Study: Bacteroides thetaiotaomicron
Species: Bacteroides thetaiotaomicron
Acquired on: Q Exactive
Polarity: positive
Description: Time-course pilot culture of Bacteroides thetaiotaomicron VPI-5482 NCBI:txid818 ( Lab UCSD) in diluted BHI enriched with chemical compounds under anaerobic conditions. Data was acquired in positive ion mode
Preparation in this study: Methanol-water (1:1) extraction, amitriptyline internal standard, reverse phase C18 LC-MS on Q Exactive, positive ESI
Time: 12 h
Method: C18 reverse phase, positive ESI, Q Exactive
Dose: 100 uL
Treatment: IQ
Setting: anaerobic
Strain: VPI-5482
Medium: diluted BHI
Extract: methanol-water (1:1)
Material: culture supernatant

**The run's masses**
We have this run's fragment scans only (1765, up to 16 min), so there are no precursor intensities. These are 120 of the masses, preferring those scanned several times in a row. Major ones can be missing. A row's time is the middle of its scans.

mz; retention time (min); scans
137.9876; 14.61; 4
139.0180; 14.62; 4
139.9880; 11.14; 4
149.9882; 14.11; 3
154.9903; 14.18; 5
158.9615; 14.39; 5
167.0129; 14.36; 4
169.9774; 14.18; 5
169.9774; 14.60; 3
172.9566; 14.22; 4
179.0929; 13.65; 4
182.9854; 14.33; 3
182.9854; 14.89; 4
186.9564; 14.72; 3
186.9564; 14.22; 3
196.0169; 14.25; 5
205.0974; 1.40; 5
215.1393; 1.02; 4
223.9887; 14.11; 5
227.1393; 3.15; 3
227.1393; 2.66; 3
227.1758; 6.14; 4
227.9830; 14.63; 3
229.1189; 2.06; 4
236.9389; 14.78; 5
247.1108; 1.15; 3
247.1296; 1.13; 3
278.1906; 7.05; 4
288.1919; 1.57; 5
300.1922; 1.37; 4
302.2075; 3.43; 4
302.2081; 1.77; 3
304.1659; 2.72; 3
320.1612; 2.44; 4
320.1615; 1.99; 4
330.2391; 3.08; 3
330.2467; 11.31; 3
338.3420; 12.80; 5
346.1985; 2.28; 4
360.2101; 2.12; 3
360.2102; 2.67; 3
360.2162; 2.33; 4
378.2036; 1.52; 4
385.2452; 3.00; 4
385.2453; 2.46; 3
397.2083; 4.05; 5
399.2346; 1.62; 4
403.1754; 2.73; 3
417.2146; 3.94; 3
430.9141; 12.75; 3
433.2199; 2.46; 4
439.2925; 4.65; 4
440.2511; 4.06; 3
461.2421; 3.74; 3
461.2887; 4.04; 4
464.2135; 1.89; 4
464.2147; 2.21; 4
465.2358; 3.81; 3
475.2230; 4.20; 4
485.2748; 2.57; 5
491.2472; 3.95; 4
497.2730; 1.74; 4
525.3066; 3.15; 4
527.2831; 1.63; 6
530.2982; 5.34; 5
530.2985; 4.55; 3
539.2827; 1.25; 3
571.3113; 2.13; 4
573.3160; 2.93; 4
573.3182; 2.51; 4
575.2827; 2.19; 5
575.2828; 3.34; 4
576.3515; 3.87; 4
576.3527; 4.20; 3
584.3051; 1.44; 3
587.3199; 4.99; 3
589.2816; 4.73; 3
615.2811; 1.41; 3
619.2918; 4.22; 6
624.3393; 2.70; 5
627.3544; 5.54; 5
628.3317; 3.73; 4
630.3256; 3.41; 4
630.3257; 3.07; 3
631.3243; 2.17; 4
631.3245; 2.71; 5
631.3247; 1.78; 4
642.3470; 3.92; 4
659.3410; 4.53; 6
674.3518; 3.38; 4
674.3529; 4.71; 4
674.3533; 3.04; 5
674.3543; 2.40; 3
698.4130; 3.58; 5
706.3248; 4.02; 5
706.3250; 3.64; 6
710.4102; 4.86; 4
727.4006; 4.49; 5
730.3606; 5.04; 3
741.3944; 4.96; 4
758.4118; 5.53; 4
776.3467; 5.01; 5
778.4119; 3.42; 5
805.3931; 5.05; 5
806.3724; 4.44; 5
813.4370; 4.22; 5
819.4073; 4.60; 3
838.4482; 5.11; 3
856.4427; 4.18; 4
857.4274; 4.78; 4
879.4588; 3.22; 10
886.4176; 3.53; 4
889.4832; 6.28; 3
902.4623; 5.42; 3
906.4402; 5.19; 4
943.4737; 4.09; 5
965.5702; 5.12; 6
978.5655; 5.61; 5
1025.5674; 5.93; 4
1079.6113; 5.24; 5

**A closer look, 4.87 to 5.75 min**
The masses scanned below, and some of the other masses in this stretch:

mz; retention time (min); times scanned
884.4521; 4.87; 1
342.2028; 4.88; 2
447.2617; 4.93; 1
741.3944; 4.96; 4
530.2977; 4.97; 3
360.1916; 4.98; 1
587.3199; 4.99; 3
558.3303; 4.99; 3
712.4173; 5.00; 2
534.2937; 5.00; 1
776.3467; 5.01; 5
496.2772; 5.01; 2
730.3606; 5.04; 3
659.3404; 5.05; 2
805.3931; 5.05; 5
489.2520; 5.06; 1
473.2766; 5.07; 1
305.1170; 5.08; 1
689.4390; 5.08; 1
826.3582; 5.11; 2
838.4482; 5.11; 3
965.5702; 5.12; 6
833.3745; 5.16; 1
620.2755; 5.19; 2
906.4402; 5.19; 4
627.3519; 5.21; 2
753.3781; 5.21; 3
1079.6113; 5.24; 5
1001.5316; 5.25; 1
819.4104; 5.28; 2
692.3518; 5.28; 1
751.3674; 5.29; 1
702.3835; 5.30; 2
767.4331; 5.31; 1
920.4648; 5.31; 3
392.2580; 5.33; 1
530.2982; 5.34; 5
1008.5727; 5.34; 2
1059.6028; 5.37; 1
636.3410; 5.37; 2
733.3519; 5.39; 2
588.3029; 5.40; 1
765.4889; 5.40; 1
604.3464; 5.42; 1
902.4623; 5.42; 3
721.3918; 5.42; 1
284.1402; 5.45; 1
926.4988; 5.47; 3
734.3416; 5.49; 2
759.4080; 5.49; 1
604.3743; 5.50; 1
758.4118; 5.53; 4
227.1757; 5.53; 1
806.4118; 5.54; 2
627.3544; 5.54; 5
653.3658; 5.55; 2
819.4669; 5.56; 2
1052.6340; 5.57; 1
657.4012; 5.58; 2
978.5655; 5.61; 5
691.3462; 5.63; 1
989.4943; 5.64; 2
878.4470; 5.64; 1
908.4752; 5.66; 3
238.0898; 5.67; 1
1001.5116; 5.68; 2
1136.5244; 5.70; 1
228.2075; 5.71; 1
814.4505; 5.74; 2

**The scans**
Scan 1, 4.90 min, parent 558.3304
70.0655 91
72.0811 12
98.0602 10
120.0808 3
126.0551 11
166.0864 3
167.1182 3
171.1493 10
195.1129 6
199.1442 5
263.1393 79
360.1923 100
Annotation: [M+H]+ of C29H43N5O6; probably CC(C)C(N)C(=O)NC(C(=O)N1CCCC1C(=O)N1CCCC1C(=O)NC(Cc1ccccc1)C(=O)O)C(C)C or a near isomer. (p = 0.77). Class: Polypeptides.
Peak formulas, by exact mass: 70.0655 = C4H8N+ | 72.0811 = C4H10N+ | 98.0602 = C5H8NO+ | 126.0551 = C6H8NO2+ | 171.1493 = C9H19N2O+ | 195.1129 = C10H15N2O2+ | 199.1442 = C10H19N2O2+ | 263.1393 = C14H19N2O3+ | 360.1923 = C19H26N3O4+

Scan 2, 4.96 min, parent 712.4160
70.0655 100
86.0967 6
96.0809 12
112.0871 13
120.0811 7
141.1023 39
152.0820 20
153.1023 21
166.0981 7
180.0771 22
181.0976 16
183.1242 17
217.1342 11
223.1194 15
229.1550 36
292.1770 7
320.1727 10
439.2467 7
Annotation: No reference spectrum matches. Formula: undetermined. Fragments with one fitting formula: 153.1023 C8H13N2O+, 152.0820 C7H10N3O+, 141.1023 C7H13N2O+, 120.0811 C8H10N+, 112.0871 C5H10N3+, 96.0809 C6H10N+, 86.0967 C5H12N+, 70.0655 C4H8N+. Possible markers: 70.0655 (proline immonium).

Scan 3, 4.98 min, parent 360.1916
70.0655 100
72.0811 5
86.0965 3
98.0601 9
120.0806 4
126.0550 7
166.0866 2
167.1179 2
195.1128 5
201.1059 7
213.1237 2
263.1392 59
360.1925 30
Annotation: [M+H]+ of C19H25N3O4; a weak lead is Pro-Pro-Phe, O=C(O)C(Cc1ccccc1)NC(=O)C1CCCN1C(=O)C1CCCN1 or something close to it. (p = 0.56). Class: Polypeptides.
Peak formulas, by exact mass: 70.0655 = C4H8N+ | 72.0811 = C4H10N+ | 98.0601 = C5H8NO+ | 126.0550 = C6H8NO2+ | 195.1128 = C10H15N2O2+ | 263.1392 = C14H19N2O3+ | 360.1925 = C19H26N3O4+ precursor

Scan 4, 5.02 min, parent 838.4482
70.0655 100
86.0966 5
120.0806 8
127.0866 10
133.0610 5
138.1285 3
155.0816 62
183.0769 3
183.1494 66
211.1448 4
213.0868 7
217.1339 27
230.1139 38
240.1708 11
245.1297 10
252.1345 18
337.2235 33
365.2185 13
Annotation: [M+H]+ of C41H59N9O10; a weak lead is CCC(C)C(NC(=O)C1CCCN1C(=O)CNC(=O)C1CCCN1C(=O)C(Cc1ccccc1)NC(=O)C1CCCN1)C(=O)N1CCCC1C(=O)NC(CC(N)=O)C(=O)O or something close to it. (p = 0.51). Class: Peptidomimetics.
Candidates for C41H59N9O10 [M+H]+, with the chance of each: CCC(C)C(NC(=O)C1CCCN1C(=O)CNC(=O)C1CCCN1C(=O)C(Cc1ccccc1)NC(=O)C1CCCN1)C(=O)N1CCCC1C(=O)NC(CC(N)=O)C(=O)O: 42% | CC(C)CC(NC(=O)C1CCCN1C(=O)CNC(=O)C1CCCN1C(=O)C(Cc1ccccc1)NC(=O)C1CCCN1)C(=O)N1CCCC1C(=O)NC(CC(N)=O)C(=O)O (in silico): 3% | something else: 55%
Peak formulas, by exact mass: 70.0655 = C4H8N+ | 86.0966 = C5H12N+ | 120.0806 = C8H10N+ | 127.0866 = C6H11N2O+ | 133.0610 = C4H9N2O3+ | 155.0816 = C7H11N2O2+ | 183.1494 = C10H19N2O+ | 213.0868 = C9H13N2O4+ | 217.1339 = C13H17N2O+ | 230.1139 = C9H16N3O4+ | 240.1708 = C12H22N3O2+ | 245.1297 = C14H17N2O2+ | 252.1345 = C12H18N3O3+

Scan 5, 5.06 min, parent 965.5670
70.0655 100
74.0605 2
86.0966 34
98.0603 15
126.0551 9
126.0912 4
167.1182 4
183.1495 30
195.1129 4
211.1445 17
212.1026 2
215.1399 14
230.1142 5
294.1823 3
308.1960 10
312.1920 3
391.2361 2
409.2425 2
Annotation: Best ion formula, uncertain: C45H77N10O13+. (p = 0.61).
Candidates for C45H76N10O13 [M+H]+, with the chance of each: CCC(C)C(N)C(=O)N1CCCC1C(=O)N1CCCC1C(=O)NC(CC(C)C)C(=O)NC(C(=O)NC(CCC(N)=O)C(=O)NC(C(=O)N1CCCC1C(=O)NC(C(=O)O)C(C)C)C(C)O)C(C)O: 12% | something else: 88%
Peak formulas, by exact mass: 70.0655 = C4H8N+ | 86.0966 = C5H12N+ | 98.0603 = C5H8NO+ | 126.0551 = C6H8NO2+ | 183.1495 = C10H19N2O+ | 195.1129 = C10H15N2O2+ | 211.1445 = C11H19N2O2+ | 215.1399 = C10H19N2O3+

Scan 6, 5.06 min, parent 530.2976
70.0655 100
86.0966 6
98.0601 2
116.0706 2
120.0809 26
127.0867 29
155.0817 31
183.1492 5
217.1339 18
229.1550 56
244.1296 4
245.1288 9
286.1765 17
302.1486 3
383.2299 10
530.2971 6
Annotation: [M+H]+ of C27H39N5O6; a weak lead is CCC(C)C(NC(=O)C1CCCN1C(=O)CNC(=O)C1CCCN1C(=O)C(N)Cc1ccccc1)C(=O)O or something close to it. (p = 0.53). Class: Polypeptides.
Candidates for C27H39N5O6 [M+H]+, with the chance of each: CCC(C)C(NC(=O)C1CCCN1C(=O)CNC(=O)C1CCCN1C(=O)C(N)Cc1ccccc1)C(=O)O: 40% | CC(C)CC(NC(=O)C1CCCN1C(=O)CNC(=O)C1CCCN1C(=O)C(N)Cc1ccccc1)C(=O)O (in silico): 4% | something else: 56%
Peak formulas, by exact mass: 70.0655 = C4H8N+ | 86.0966 = C5H12N+ | 120.0809 = C8H10N+ | 127.0867 = C6H11N2O+ | 155.0817 = C7H11N2O2+ | 183.1492 = C10H19N2O+ | 217.1339 = C13H17N2O+ | 229.1550 = C11H21N2O3+ | 244.1296 = C10H18N3O4+ | 245.1288 = C14H17N2O2+ | 286.1765 = C13H24N3O4+ | 383.2299 = C18H31N4O5+ | 530.2971 = C27H40N5O6+ precursor

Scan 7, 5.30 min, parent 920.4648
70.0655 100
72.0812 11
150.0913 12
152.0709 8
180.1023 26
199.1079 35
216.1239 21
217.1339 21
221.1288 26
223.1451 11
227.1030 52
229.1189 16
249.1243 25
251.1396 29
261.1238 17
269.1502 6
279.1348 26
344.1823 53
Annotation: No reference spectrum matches. Formula: undetermined. Fragments with one fitting formula: 152.0709 C8H10NO2+, 150.0913 C9H12NO+, 72.0812 C4H10N+, 70.0655 C4H8N+. Possible markers: 70.0655 (proline immonium).

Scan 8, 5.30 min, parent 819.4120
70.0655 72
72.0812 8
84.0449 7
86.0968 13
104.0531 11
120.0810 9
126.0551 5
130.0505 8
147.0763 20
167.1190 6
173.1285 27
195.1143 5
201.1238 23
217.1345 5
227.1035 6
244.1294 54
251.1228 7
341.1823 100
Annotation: Likely formula C38H58N8O10S ([M+H]+, ion C38H59N8O10S+). (p = 0.74).
Peak formulas, by exact mass: 70.0655 = C4H8N+ | 72.0812 = C4H10N+ | 84.0449 = C4H6NO+ | 86.0968 = C5H12N+ | 104.0531 = C4H10NS+ | 120.0810 = C8H10N+ | 126.0551 = C6H8NO2+ | 130.0505 = C5H8NO3+ | 147.0763 = C5H11N2O3+ | 167.1190 = C9H15N2O+ | 173.1285 = C8H17N2O2+ | 201.1238 = C9H17N2O3+ | 217.1345 = C13H17N2O+ | 244.1294 = C10H18N3O4+

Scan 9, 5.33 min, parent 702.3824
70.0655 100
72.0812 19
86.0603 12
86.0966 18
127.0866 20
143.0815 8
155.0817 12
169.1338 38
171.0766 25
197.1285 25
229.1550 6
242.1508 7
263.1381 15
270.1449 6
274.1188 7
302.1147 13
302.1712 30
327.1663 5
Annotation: Best ion formula, uncertain: C34H52N7O9+. (p = 0.82).
Peak formulas, by exact mass: 70.0655 = C4H8N+ | 72.0812 = C4H10N+ | 86.0603 = C4H8NO+ | 86.0966 = C5H12N+ | 127.0866 = C6H11N2O+ | 143.0815 = C6H11N2O2+ | 155.0817 = C7H11N2O2+ | 169.1338 = C9H17N2O+ | 171.0766 = C7H11N2O3+ | 197.1285 = C10H17N2O2+ | 229.1550 = C11H21N2O3+ | 242.1508 = C11H20N3O3+ | 263.1381 = C12H17N5O2+• | 270.1449 = C12H20N3O4+ | 274.1188 = C14H16N3O3+ | 302.1712 = C13H24N3O5+

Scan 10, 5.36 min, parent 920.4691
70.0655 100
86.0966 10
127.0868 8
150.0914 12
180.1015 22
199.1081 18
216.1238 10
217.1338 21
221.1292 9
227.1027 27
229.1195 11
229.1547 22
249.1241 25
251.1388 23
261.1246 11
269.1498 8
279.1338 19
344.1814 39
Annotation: Best ion formula, uncertain: C42H66N9O14+. Another ion of the same compound would help confirm this. (p = 0.59).
Peak formulas, by exact mass: 70.0655 = C4H8N+ | 86.0966 = C5H12N+ | 127.0868 = C6H11N2O+ | 150.0914 = C9H12NO+ | 180.1015 = C10H14NO2+ | 199.1081 = C9H15N2O3+ | 217.1338 = C13H17N2O+ | 221.1292 = C12H17N2O2+ | 227.1027 = C10H15N2O4+ | 229.1195 = C11H13N6+ | 229.1547 = C11H21N2O3+ | 249.1241 = C13H17N2O3+ | 251.1388 = C13H19N2O3+ | 261.1246 = C14H17N2O3+ | 269.1498 = C13H21N2O4+ | 279.1338 = C14H19N2O4+ | 344.1814 = C15H26N3O6+

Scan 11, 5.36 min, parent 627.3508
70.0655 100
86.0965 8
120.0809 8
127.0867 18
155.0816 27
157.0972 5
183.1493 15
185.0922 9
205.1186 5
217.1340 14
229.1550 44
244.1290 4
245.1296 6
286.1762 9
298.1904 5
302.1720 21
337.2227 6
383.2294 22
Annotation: [M+H]+ of C32H46N6O7; probably Isoleucine, L-prolyl-phenylalanyl-prolylglycyl-prolyl-, CCC(C)C(NC(=O)C1CCCN1C(=O)CNC(=O)C1CCCN1C(=O)C(Cc1ccccc1)NC(=O)C1CCCN1)C(=O)O or a near isomer. (p = 0.73). Class: Polypeptides.
Peak formulas, by exact mass: 70.0655 = C4H8N+ | 86.0965 = C5H12N+ | 120.0809 = C8H10N+ | 127.0867 = C6H11N2O+ | 155.0816 = C7H11N2O2+ | 157.0972 = C7H13N2O2+ | 183.1493 = C10H19N2O+ | 185.0922 = C8H13N2O3+ | 205.1186 = C8H17N2O4+ | 217.1340 = C13H17N2O+ | 229.1550 = C11H21N2O3+ | 244.1290 = C10H18N3O4+ | 245.1296 = C14H17N2O2+ | 286.1762 = C13H24N3O4+ | 302.1720 = C13H24N3O5+ | 383.2294 = C18H31N4O5+

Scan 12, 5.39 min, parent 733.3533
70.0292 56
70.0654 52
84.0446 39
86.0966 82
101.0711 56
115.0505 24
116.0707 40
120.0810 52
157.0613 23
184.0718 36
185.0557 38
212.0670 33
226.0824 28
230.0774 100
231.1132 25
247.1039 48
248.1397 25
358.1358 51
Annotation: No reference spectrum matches. Formula: undetermined. Fragments with one fitting formula: 157.0613 C6H9N2O3+, 120.0810 C8H10N+, 116.0707 C5H10NO2+, 115.0505 C4H7N2O2+, 101.0711 C4H9N2O+, 86.0966 C5H12N+, 84.0446 C4H6NO+, 70.0654 C4H8N+, 70.0292 C3H4NO+. Possible markers: 120.0810 (phenylalanine immonium), 84.0446 (glutamate or glutamine fragment), 70.0654 (proline immonium).

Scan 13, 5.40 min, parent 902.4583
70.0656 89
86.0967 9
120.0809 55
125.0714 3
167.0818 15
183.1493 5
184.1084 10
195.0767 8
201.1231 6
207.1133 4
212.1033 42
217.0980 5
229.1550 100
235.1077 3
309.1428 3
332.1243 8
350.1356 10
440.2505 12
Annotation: [M+H]+ of C42H63N9O13; a weak lead is CCC(C)C(NC(=O)C1CCCN1C(=O)C(CC(N)=O)NC(=O)C1CCCN1C(=O)C(NC(=O)C(CC(=O)O)NC(=O)C(CO)NC(=O)C(N)Cc1ccccc1)C(C)CC)C(=O)O or something close to it. (p = 0.51). Class: Peptidomimetics.
Candidates for C42H63N9O13 [M+H]+, with the chance of each: CCC(C)C(NC(=O)C1CCCN1C(=O)C(CC(N)=O)NC(=O)C1CCCN1C(=O)C(NC(=O)C(CC(=O)O)NC(=O)C(CO)NC(=O)C(N)Cc1ccccc1)C(C)CC)C(=O)O: 28% | CCC(C)C(NC(=O)C(CC(=O)O)NC(=O)C(CO)NC(=O)C(N)Cc1ccccc1)C(=O)N1CCCC1C(=O)NC(CC(N)=O)C(=O)N1CCCC1C(=O)NC(CC(C)C)C(=O)O (in silico): 3% | something else: 69%
Peak formulas, by exact mass: 70.0656 = C4H8N+ | 86.0967 = C5H12N+ | 120.0809 = C8H10N+ | 167.0818 = C8H11N2O2+ | 183.1493 = C10H19N2O+ | 184.1084 = C8H14N3O2+ | 195.0767 = C9H11N2O3+ | 201.1231 = C9H17N2O3+ | 207.1133 = C11H15N2O2+ | 212.1033 = C9H14N3O3+ | 217.0980 = C12H13N2O2+ | 229.1550 = C11H21N2O3+ | 332.1243 = C16H18N3O5+

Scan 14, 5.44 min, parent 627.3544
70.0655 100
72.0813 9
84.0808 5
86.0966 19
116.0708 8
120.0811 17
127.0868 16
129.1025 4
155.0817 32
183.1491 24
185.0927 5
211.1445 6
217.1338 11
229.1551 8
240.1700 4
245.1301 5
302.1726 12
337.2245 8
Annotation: [M+H]+ of C32H46N6O7; probably Isoleucine, L-prolyl-phenylalanyl-prolylglycyl-prolyl-, CCC(C)C(NC(=O)C1CCCN1C(=O)CNC(=O)C1CCCN1C(=O)C(Cc1ccccc1)NC(=O)C1CCCN1)C(=O)O or a near isomer. (p = 0.71). Class: Polypeptides.
Peak formulas, by exact mass: 70.0655 = C4H8N+ | 72.0813 = C4H10N+ | 84.0808 = C5H10N+ | 86.0966 = C5H12N+ | 116.0708 = C5H10NO2+ | 120.0811 = C8H10N+ | 127.0868 = C6H11N2O+ | 155.0817 = C7H11N2O2+ | 183.1491 = C10H19N2O+ | 185.0927 = C8H13N2O3+ | 211.1445 = C11H19N2O2+ | 217.1338 = C13H17N2O+ | 229.1551 = C11H21N2O3+ | 337.2245 = C17H29N4O3+

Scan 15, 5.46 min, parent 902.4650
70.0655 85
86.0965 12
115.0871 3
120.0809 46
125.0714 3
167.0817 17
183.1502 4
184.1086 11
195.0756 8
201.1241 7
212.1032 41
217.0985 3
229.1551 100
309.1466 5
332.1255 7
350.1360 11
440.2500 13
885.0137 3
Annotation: [M+H]+ of C42H63N9O13; a weak lead is CCC(C)C(NC(=O)C1CCCN1C(=O)C(CC(N)=O)NC(=O)C1CCCN1C(=O)C(NC(=O)C(CC(=O)O)NC(=O)C(CO)NC(=O)C(N)Cc1ccccc1)C(C)CC)C(=O)O or something close to it. (p = 0.51). Class: Peptidomimetics.
Candidates for C42H63N9O13 [M+H]+, with the chance of each: CCC(C)C(NC(=O)C1CCCN1C(=O)C(CC(N)=O)NC(=O)C1CCCN1C(=O)C(NC(=O)C(CC(=O)O)NC(=O)C(CO)NC(=O)C(N)Cc1ccccc1)C(C)CC)C(=O)O: 28% | CCC(C)C(NC(=O)C(CC(=O)O)NC(=O)C(CO)NC(=O)C(N)Cc1ccccc1)C(=O)N1CCCC1C(=O)NC(CC(N)=O)C(=O)N1CCCC1C(=O)NC(CC(C)C)C(=O)O (in silico): 3% | something else: 69%
Peak formulas, by exact mass: 70.0655 = C4H8N+ | 86.0965 = C5H12N+ | 120.0809 = C8H10N+ | 167.0817 = C8H11N2O2+ | 183.1502 = C10H19N2O+ | 184.1086 = C8H14N3O2+ | 201.1241 = C9H17N2O3+ | 212.1032 = C9H14N3O3+ | 229.1551 = C11H21N2O3+ | 309.1466 = C16H17N6O+

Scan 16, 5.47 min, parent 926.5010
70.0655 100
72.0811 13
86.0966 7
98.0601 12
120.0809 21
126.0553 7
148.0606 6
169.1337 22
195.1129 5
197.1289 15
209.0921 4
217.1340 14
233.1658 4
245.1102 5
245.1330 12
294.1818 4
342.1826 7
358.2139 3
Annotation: [M+H]+ of C45H67N9O12; a weak lead is CCC(C)C(NC(=O)C(Cc1ccccc1)NC(=O)C1CCCN1C(=O)C1CCCN1C(=O)C(N)C(C)C)C(=O)NC(CCC(N)=O)C(=O)N1CCCC1C(=O)NC(CCC(=O)O)C(=O)O or something close to it. (p = 0.52).
Candidates for C45H67N9O12 [M+H]+, with the chance of each: CCC(C)C(NC(=O)C(Cc1ccccc1)NC(=O)C1CCCN1C(=O)C1CCCN1C(=O)C(N)C(C)C)C(=O)NC(CCC(N)=O)C(=O)N1CCCC1C(=O)NC(CCC(=O)O)C(=O)O: 15% | CC(C)CC(NC(=O)C(Cc1ccccc1)NC(=O)C1CCCN1C(=O)C1CCCN1C(=O)C(N)C(C)C)C(=O)NC(CCC(N)=O)C(=O)N1CCCC1C(=O)NC(CCC(=O)O)C(=O)O (in silico): 4% | something else: 81%
Peak formulas, by exact mass: 70.0655 = C4H8N+ | 72.0811 = C4H10N+ | 86.0966 = C5H12N+ | 98.0601 = C5H8NO+ | 120.0809 = C8H10N+ | 126.0553 = C6H8NO2+ | 148.0606 = C5H10NO4+ | 169.1337 = C9H17N2O+ | 195.1129 = C10H15N2O2+ | 197.1289 = C10H17N2O2+ | 217.1340 = C13H17N2O+ | 233.1658 = C14H21N2O+ | 342.1826 = C19H24N3O3+

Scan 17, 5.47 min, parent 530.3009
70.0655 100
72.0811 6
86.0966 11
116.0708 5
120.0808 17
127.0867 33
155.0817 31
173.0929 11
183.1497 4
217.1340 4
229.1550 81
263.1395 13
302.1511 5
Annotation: [M+H]+ of C27H39N5O6; a weak lead is CCC(C)C(NC(=O)C1CCCN1C(=O)CNC(=O)C1CCCN1C(=O)C(N)Cc1ccccc1)C(=O)O or something close to it. (p = 0.53). Class: Polypeptides.
Candidates for C27H39N5O6 [M+H]+, with the chance of each: CCC(C)C(NC(=O)C1CCCN1C(=O)CNC(=O)C1CCCN1C(=O)C(N)Cc1ccccc1)C(=O)O: 40% | CC(C)CC(NC(=O)C1CCCN1C(=O)CNC(=O)C1CCCN1C(=O)C(N)Cc1ccccc1)C(=O)O (in silico): 4% | something else: 56%
Peak formulas, by exact mass: 70.0655 = C4H8N+ | 72.0811 = C4H10N+ | 86.0966 = C5H12N+ | 116.0708 = C5H10NO2+ | 120.0808 = C8H10N+ | 127.0867 = C6H11N2O+ | 155.0817 = C7H11N2O2+ | 173.0929 = C7H13N2O3+ | 183.1497 = C10H19N2O+ | 217.1340 = C13H17N2O+ | 229.1550 = C11H21N2O3+ | 263.1395 = C14H19N2O3+ | 302.1511 = C16H20N3O3+

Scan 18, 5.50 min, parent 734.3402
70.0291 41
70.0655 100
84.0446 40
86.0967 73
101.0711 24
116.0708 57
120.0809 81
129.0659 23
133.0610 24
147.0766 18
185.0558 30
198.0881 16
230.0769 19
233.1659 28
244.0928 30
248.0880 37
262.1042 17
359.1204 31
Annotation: Best ion formula, uncertain: C33H48N7O12+. (p = 0.81).
Peak formulas, by exact mass: 70.0291 = C3H4NO+ | 70.0655 = C4H8N+ | 84.0446 = C4H6NO+ | 86.0967 = C5H12N+ | 101.0711 = C4H9N2O+ | 116.0708 = C5H10NO2+ | 120.0809 = C8H10N+ | 129.0659 = C5H9N2O2+ | 133.0610 = C4H9N2O3+ | 147.0766 = C5H11N2O3+ | 185.0558 = C7H9N2O4+ | 198.0881 = C8H12N3O3+ | 230.0769 = C8H12N3O5+ | 233.1659 = C14H21N2O+ | 244.0928 = C9H14N3O5+ | 248.0880 = C8H14N3O6+ | 359.1204 = C13H19N4O8+

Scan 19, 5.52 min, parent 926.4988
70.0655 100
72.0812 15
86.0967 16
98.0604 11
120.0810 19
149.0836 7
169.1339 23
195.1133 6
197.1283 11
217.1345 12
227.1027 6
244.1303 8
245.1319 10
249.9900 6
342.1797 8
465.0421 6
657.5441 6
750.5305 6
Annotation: [M+H]+ of C45H67N9O12; a weak lead is CCC(C)C(NC(=O)C(Cc1ccccc1)NC(=O)C1CCCN1C(=O)C1CCCN1C(=O)C(N)C(C)C)C(=O)NC(CCC(N)=O)C(=O)N1CCCC1C(=O)NC(CCC(=O)O)C(=O)O or something close to it. (p = 0.52).
Candidates for C45H67N9O12 [M+H]+, with the chance of each: CCC(C)C(NC(=O)C(Cc1ccccc1)NC(=O)C1CCCN1C(=O)C1CCCN1C(=O)C(N)C(C)C)C(=O)NC(CCC(N)=O)C(=O)N1CCCC1C(=O)NC(CCC(=O)O)C(=O)O: 15% | CC(C)CC(NC(=O)C(Cc1ccccc1)NC(=O)C1CCCN1C(=O)C1CCCN1C(=O)C(N)C(C)C)C(=O)NC(CCC(N)=O)C(=O)N1CCCC1C(=O)NC(CCC(=O)O)C(=O)O (in silico): 4% | something else: 81%
Peak formulas, by exact mass: 70.0655 = C4H8N+ | 72.0812 = C4H10N+ | 86.0967 = C5H12N+ | 98.0604 = C5H8NO+ | 120.0810 = C8H10N+ | 169.1339 = C9H17N2O+ | 195.1133 = C10H15N2O2+ | 197.1283 = C10H17N2O2+ | 217.1345 = C13H17N2O+ | 227.1027 = C10H15N2O4+ | 342.1797 = C15H20N9O+ | 750.5305 = C42H68N7O5+

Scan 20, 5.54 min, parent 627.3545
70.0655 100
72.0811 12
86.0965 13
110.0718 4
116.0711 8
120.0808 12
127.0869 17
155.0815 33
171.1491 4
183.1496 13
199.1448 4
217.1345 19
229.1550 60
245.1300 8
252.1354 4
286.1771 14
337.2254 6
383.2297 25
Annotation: [M+H]+ of C32H46N6O7; probably Isoleucine, L-prolyl-phenylalanyl-prolylglycyl-prolyl-, CCC(C)C(NC(=O)C1CCCN1C(=O)CNC(=O)C1CCCN1C(=O)C(Cc1ccccc1)NC(=O)C1CCCN1)C(=O)O or a near isomer. (p = 0.74). Class: Polypeptides.
Peak formulas, by exact mass: 70.0655 = C4H8N+ | 72.0811 = C4H10N+ | 86.0965 = C5H12N+ | 110.0718 = C5H8N3+ | 116.0711 = C5H10NO2+ | 120.0808 = C8H10N+ | 127.0869 = C6H11N2O+ | 155.0815 = C7H11N2O2+ | 183.1496 = C10H19N2O+ | 217.1345 = C13H17N2O+ | 229.1550 = C11H21N2O3+ | 252.1354 = C12H18N3O3+ | 286.1771 = C13H24N3O4+ | 383.2297 = C18H31N4O5+

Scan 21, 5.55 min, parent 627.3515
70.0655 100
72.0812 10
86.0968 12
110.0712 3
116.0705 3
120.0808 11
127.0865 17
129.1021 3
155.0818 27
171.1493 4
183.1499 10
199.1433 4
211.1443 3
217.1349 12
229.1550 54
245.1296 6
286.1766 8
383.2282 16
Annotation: [M+H]+ of C32H46N6O7; probably Isoleucine, L-prolyl-phenylalanyl-prolylglycyl-prolyl-, CCC(C)C(NC(=O)C1CCCN1C(=O)CNC(=O)C1CCCN1C(=O)C(Cc1ccccc1)NC(=O)C1CCCN1)C(=O)O or a near isomer. (p = 0.74). Class: Polypeptides.
Peak formulas, by exact mass: 70.0655 = C4H8N+ | 72.0812 = C4H10N+ | 86.0968 = C5H12N+ | 120.0808 = C8H10N+ | 127.0865 = C6H11N2O+ | 155.0818 = C7H11N2O2+ | 183.1499 = C10H19N2O+ | 229.1550 = C11H21N2O3+ | 245.1296 = C14H17N2O2+ | 286.1766 = C13H24N3O4+ | 383.2282 = C18H31N4O5+

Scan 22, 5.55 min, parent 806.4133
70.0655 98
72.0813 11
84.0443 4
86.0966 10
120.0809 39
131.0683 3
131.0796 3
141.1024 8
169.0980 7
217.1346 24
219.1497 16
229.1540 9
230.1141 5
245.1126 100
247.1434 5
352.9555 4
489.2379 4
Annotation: [M+H]+ of C41H55N7O10; probably CC(NC(=O)C(NC(=O)C(N)Cc1ccccc1)C(C)C)C(=O)N1CCCC1C(=O)NC(Cc1ccccc1)C(=O)N1CCCC1C(=O)NC(CCC(=O)O)C(=O)O or a near isomer. (p = 0.74). Class: Carboxylic acids and derivatives.
Peak formulas, by exact mass: 70.0655 = C4H8N+ | 72.0813 = C4H10N+ | 86.0966 = C5H12N+ | 120.0809 = C8H10N+ | 141.1024 = C7H13N2O+ | 169.0980 = C8H13N2O2+ | 217.1346 = C13H17N2O+ | 219.1497 = C13H19N2O+ | 230.1141 = C9H16N3O4+ | 245.1126 = C10H17N2O5+ | 489.2379 = C29H33N2O5+

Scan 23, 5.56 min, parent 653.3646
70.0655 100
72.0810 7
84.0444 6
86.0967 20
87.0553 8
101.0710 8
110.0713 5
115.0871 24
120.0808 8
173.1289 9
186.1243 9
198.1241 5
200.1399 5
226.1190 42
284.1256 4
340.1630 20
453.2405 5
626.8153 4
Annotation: Likely formula C29H48N8O9 ([M+H]+, ion C29H49N8O9+). (p = 0.88).
Peak formulas, by exact mass: 70.0655 = C4H8N+ | 72.0810 = C4H10N+ | 84.0444 = C4H6NO+ | 86.0967 = C5H12N+ | 87.0553 = C3H7N2O+ | 101.0710 = C4H9N2O+ | 110.0713 = C5H8N3+ | 115.0871 = C5H11N2O+ | 120.0808 = C8H10N+ | 173.1289 = C8H17N2O2+ | 186.1243 = C8H16N3O2+ | 198.1241 = C9H16N3O2+ | 200.1399 = C9H18N3O2+ | 226.1190 = C10H16N3O3+

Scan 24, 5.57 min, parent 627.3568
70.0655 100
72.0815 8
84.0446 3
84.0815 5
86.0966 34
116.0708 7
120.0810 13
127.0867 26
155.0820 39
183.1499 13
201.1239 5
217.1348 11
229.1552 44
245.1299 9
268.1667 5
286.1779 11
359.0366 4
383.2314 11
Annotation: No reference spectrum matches. Formula: undetermined. Fragments with one fitting formula: 155.0820 C7H11N2O2+, 127.0867 C6H11N2O+, 120.0810 C8H10N+, 116.0708 C5H10NO2+, 86.0966 C5H12N+, 72.0815 C4H10N+, 70.0655 C4H8N+. Possible markers: 86.0966 (leucine or isoleucine immonium), 70.0655 (proline immonium).

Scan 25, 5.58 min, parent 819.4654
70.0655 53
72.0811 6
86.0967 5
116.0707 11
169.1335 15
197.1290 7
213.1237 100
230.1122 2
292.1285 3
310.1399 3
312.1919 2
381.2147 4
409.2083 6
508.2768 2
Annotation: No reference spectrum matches. Formula: undetermined. Fragments with one fitting formula: 169.1335 C9H17N2O+, 116.0707 C5H10NO2+, 86.0967 C5H12N+, 72.0811 C4H10N+, 70.0655 C4H8N+. Possible markers: 70.0655 (proline immonium).

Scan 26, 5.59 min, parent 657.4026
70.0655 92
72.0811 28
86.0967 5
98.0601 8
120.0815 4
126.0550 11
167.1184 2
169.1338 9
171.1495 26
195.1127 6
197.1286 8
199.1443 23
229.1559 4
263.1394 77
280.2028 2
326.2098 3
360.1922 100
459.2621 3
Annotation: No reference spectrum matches. Formula: undetermined. Fragments with one fitting formula: 171.1495 C9H19N2O+, 169.1338 C9H17N2O+, 126.0550 C6H8NO2+, 98.0601 C5H8NO+, 86.0967 C5H12N+, 72.0811 C4H10N+, 70.0655 C4H8N+. Possible markers: 70.0655 (proline immonium).

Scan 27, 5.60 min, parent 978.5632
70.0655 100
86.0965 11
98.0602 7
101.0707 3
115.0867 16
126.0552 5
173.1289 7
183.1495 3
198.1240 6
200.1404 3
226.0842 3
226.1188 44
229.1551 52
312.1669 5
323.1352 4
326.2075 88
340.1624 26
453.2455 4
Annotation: Best ion formula, uncertain: C45H76N11O13+. (p = 0.59).
Peak formulas, by exact mass: 70.0655 = C4H8N+ | 86.0965 = C5H12N+ | 98.0602 = C5H8NO+ | 115.0867 = C5H11N2O+ | 126.0552 = C6H8NO2+ | 173.1289 = C8H17N2O2+ | 198.1240 = C9H16N3O2+ | 226.1188 = C10H16N3O3+ | 229.1551 = C11H21N2O3+ | 326.2075 = C16H28N3O4+

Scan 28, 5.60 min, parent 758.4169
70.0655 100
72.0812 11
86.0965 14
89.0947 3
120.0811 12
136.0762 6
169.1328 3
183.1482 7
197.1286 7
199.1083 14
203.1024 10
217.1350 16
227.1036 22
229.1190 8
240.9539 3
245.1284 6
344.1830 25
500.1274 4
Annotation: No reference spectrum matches. Formula: undetermined. Fragments with one fitting formula: 136.0762 C8H10NO+, 120.0811 C8H10N+, 86.0965 C5H12N+, 72.0812 C4H10N+, 70.0655 C4H8N+. Possible markers: 70.0655 (proline immonium).

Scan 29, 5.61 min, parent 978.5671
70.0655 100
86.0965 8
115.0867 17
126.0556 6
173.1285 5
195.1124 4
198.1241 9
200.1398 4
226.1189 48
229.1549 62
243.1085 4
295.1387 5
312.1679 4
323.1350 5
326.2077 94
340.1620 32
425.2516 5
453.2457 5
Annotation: Best ion formula, uncertain: C45H76N11O13+. (p = 0.59).
Peak formulas, by exact mass: 70.0655 = C4H8N+ | 86.0965 = C5H12N+ | 115.0867 = C5H11N2O+ | 126.0556 = C6H8NO2+ | 173.1285 = C8H17N2O2+ | 195.1124 = C10H15N2O2+ | 198.1241 = C9H16N3O2+ | 226.1189 = C10H16N3O3+ | 229.1549 = C11H21N2O3+ | 326.2077 = C16H28N3O4+

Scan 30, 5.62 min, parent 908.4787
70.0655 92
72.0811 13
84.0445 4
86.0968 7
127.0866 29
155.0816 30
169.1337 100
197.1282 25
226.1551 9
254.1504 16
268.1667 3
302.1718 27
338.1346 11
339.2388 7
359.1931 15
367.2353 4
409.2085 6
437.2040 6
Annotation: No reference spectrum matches. Formula: undetermined. Fragments with one fitting formula: 169.1337 C9H17N2O+, 155.0816 C7H11N2O2+, 127.0866 C6H11N2O+, 86.0968 C5H12N+, 72.0811 C4H10N+, 70.0655 C4H8N+. Possible markers: 70.0655 (proline immonium).

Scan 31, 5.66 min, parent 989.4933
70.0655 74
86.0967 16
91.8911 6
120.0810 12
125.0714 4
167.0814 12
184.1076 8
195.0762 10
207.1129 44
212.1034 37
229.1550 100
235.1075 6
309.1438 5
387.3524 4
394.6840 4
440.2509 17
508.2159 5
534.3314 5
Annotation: Best ion formula, uncertain: C45H69N10O15+. (p = 0.81).
Peak formulas, by exact mass: 70.0655 = C4H8N+ | 86.0967 = C5H12N+ | 120.0810 = C8H10N+ | 125.0714 = C6H9N2O+ | 167.0814 = C8H11N2O2+ | 184.1076 = C8H14N3O2+ | 195.0762 = C9H11N2O3+ | 207.1129 = C11H15N2O2+ | 212.1034 = C9H14N3O3+ | 229.1550 = C11H21N2O3+ | 235.1075 = C12H15N2O3+

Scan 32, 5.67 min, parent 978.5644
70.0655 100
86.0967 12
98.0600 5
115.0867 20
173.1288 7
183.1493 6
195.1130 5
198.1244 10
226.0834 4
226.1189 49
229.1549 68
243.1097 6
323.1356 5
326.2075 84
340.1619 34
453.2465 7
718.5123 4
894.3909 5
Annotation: Best ion formula, uncertain: C45H76N11O13+. (p = 0.59).
Peak formulas, by exact mass: 70.0655 = C4H8N+ | 86.0967 = C5H12N+ | 98.0600 = C5H8NO+ | 115.0867 = C5H11N2O+ | 173.1288 = C8H17N2O2+ | 183.1493 = C10H19N2O+ | 195.1130 = C10H15N2O2+ | 198.1244 = C9H16N3O2+ | 226.1189 = C10H16N3O3+ | 229.1549 = C11H21N2O3+ | 326.2075 = C16H28N3O4+

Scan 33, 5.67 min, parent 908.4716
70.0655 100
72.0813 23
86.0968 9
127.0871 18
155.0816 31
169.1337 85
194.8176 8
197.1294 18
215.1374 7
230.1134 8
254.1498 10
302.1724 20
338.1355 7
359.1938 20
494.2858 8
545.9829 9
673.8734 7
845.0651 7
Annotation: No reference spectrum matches. Formula: undetermined. Fragments with one fitting formula: 169.1337 C9H17N2O+, 155.0816 C7H11N2O2+, 127.0871 C6H11N2O+, 86.0968 C5H12N+, 72.0813 C4H10N+, 70.0655 C4H8N+. Possible markers: 70.0655 (proline immonium).

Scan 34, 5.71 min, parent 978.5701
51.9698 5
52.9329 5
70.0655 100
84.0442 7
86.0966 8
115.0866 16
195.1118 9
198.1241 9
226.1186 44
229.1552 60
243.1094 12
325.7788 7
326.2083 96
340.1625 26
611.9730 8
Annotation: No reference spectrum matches. Formula: undetermined. Fragments with one fitting formula: 115.0866 C5H11N2O+, 86.0966 C5H12N+, 84.0442 C4H6NO+, 70.0655 C4H8N+. Possible markers: 70.0655 (proline immonium).

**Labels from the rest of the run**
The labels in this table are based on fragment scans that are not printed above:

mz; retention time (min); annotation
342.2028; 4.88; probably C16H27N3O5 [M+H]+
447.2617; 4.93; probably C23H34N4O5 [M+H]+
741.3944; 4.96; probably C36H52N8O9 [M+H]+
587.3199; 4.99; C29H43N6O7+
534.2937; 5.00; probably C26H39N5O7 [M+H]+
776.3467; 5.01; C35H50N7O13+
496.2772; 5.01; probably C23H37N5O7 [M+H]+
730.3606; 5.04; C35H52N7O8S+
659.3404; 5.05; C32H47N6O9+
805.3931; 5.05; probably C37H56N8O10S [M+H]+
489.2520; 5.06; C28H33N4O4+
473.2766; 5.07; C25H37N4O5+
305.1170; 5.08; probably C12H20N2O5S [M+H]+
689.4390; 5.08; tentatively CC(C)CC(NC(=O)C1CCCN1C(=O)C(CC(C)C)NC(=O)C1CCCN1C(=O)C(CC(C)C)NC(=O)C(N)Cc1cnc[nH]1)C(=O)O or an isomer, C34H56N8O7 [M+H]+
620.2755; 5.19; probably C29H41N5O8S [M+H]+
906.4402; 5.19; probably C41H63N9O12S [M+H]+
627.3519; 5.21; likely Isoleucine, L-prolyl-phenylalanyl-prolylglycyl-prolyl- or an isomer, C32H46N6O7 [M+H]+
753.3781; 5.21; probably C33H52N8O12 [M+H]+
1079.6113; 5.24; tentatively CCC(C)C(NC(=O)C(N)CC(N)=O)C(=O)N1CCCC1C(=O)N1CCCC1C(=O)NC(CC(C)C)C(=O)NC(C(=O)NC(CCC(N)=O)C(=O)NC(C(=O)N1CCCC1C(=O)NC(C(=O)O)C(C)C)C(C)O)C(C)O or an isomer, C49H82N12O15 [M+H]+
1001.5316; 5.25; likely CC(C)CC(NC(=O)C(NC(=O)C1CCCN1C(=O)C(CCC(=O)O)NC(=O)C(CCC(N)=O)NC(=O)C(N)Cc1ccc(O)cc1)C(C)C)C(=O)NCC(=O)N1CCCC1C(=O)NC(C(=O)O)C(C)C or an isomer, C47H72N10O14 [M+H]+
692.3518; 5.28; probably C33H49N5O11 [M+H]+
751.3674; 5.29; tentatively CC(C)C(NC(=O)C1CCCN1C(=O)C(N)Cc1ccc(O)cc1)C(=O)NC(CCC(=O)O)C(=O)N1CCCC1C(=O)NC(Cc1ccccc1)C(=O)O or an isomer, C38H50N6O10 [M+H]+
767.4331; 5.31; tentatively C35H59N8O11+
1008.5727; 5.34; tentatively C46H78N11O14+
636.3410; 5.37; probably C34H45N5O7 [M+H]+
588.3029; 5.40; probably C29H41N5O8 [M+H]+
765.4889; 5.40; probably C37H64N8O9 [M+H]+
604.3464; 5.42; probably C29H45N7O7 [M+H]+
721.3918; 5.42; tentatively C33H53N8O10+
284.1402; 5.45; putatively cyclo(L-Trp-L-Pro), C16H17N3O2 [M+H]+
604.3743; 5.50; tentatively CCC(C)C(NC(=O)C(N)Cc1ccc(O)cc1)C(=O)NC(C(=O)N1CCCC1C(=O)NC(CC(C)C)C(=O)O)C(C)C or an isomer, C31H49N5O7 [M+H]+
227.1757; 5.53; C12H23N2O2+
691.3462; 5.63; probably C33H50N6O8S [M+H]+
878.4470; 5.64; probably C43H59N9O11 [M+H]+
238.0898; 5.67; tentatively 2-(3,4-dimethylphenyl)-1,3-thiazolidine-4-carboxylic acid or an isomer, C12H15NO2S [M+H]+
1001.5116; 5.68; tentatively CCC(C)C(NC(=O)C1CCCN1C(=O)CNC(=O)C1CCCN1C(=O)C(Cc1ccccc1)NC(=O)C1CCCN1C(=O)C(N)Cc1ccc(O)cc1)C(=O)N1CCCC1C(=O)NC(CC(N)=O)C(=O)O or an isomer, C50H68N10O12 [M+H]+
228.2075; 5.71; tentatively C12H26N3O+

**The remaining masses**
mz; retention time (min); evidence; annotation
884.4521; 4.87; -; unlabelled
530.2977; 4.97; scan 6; tentatively CCC(C)C(NC(=O)C1CCCN1C(=O)CNC(=O)C1CCCN1C(=O)C(N)Cc1ccccc1)C(=O)O or an isomer, C27H39N5O6 [M+H]+
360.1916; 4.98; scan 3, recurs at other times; tentatively Pro-Pro-Phe or an isomer, C19H25N3O4 [M+H]+ (perhaps background, or a peak's tail)
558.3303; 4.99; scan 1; likely CC(C)C(N)C(=O)NC(C(=O)N1CCCC1C(=O)N1CCCC1C(=O)NC(Cc1ccccc1)C(=O)O)C(C)C or an isomer, C29H43N5O6 [M+H]+
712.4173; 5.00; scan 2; unlabelled
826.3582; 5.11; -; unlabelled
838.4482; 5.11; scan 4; tentatively CCC(C)C(NC(=O)C1CCCN1C(=O)CNC(=O)C1CCCN1C(=O)C(Cc1ccccc1)NC(=O)C1CCCN1)C(=O)N1CCCC1C(=O)NC(CC(N)=O)C(=O)O or an isomer, C41H59N9O10 [M+H]+
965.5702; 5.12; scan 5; tentatively C45H77N10O13+
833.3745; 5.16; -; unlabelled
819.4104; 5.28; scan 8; probably C38H58N8O10S [M+H]+
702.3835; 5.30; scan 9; tentatively C34H52N7O9+
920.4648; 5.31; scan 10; tentatively C42H66N9O14+
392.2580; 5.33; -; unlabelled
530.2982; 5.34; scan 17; tentatively CCC(C)C(NC(=O)C1CCCN1C(=O)CNC(=O)C1CCCN1C(=O)C(N)Cc1ccccc1)C(=O)O or an isomer, C27H39N5O6 [M+H]+
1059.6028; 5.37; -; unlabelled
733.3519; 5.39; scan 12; unlabelled
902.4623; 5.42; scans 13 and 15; tentatively CCC(C)C(NC(=O)C1CCCN1C(=O)C(CC(N)=O)NC(=O)C1CCCN1C(=O)C(NC(=O)C(CC(=O)O)NC(=O)C(CO)NC(=O)C(N)Cc1ccccc1)C(C)CC)C(=O)O or an isomer, C42H63N9O13 [M+H]+
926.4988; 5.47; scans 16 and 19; tentatively CCC(C)C(NC(=O)C(Cc1ccccc1)NC(=O)C1CCCN1C(=O)C1CCCN1C(=O)C(N)C(C)C)C(=O)NC(CCC(N)=O)C(=O)N1CCCC1C(=O)NC(CCC(=O)O)C(=O)O or an isomer, C45H67N9O12 [M+H]+
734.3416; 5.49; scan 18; tentatively C33H48N7O12+
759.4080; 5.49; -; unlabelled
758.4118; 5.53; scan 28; unlabelled
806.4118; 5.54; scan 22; likely CC(NC(=O)C(NC(=O)C(N)Cc1ccccc1)C(C)C)C(=O)N1CCCC1C(=O)NC(Cc1ccccc1)C(=O)N1CCCC1C(=O)NC(CCC(=O)O)C(=O)O or an isomer, C41H55N7O10 [M+H]+
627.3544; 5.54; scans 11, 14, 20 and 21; likely Isoleucine, L-prolyl-phenylalanyl-prolylglycyl-prolyl- or an isomer, C32H46N6O7 [M+H]+
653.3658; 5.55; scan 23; probably C29H48N8O9 [M+H]+
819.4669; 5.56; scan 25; unlabelled
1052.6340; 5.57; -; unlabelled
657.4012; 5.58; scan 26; unlabelled
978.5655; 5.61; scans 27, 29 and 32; tentatively C45H76N11O13+
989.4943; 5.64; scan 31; tentatively C45H69N10O15+
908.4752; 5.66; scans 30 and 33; unlabelled
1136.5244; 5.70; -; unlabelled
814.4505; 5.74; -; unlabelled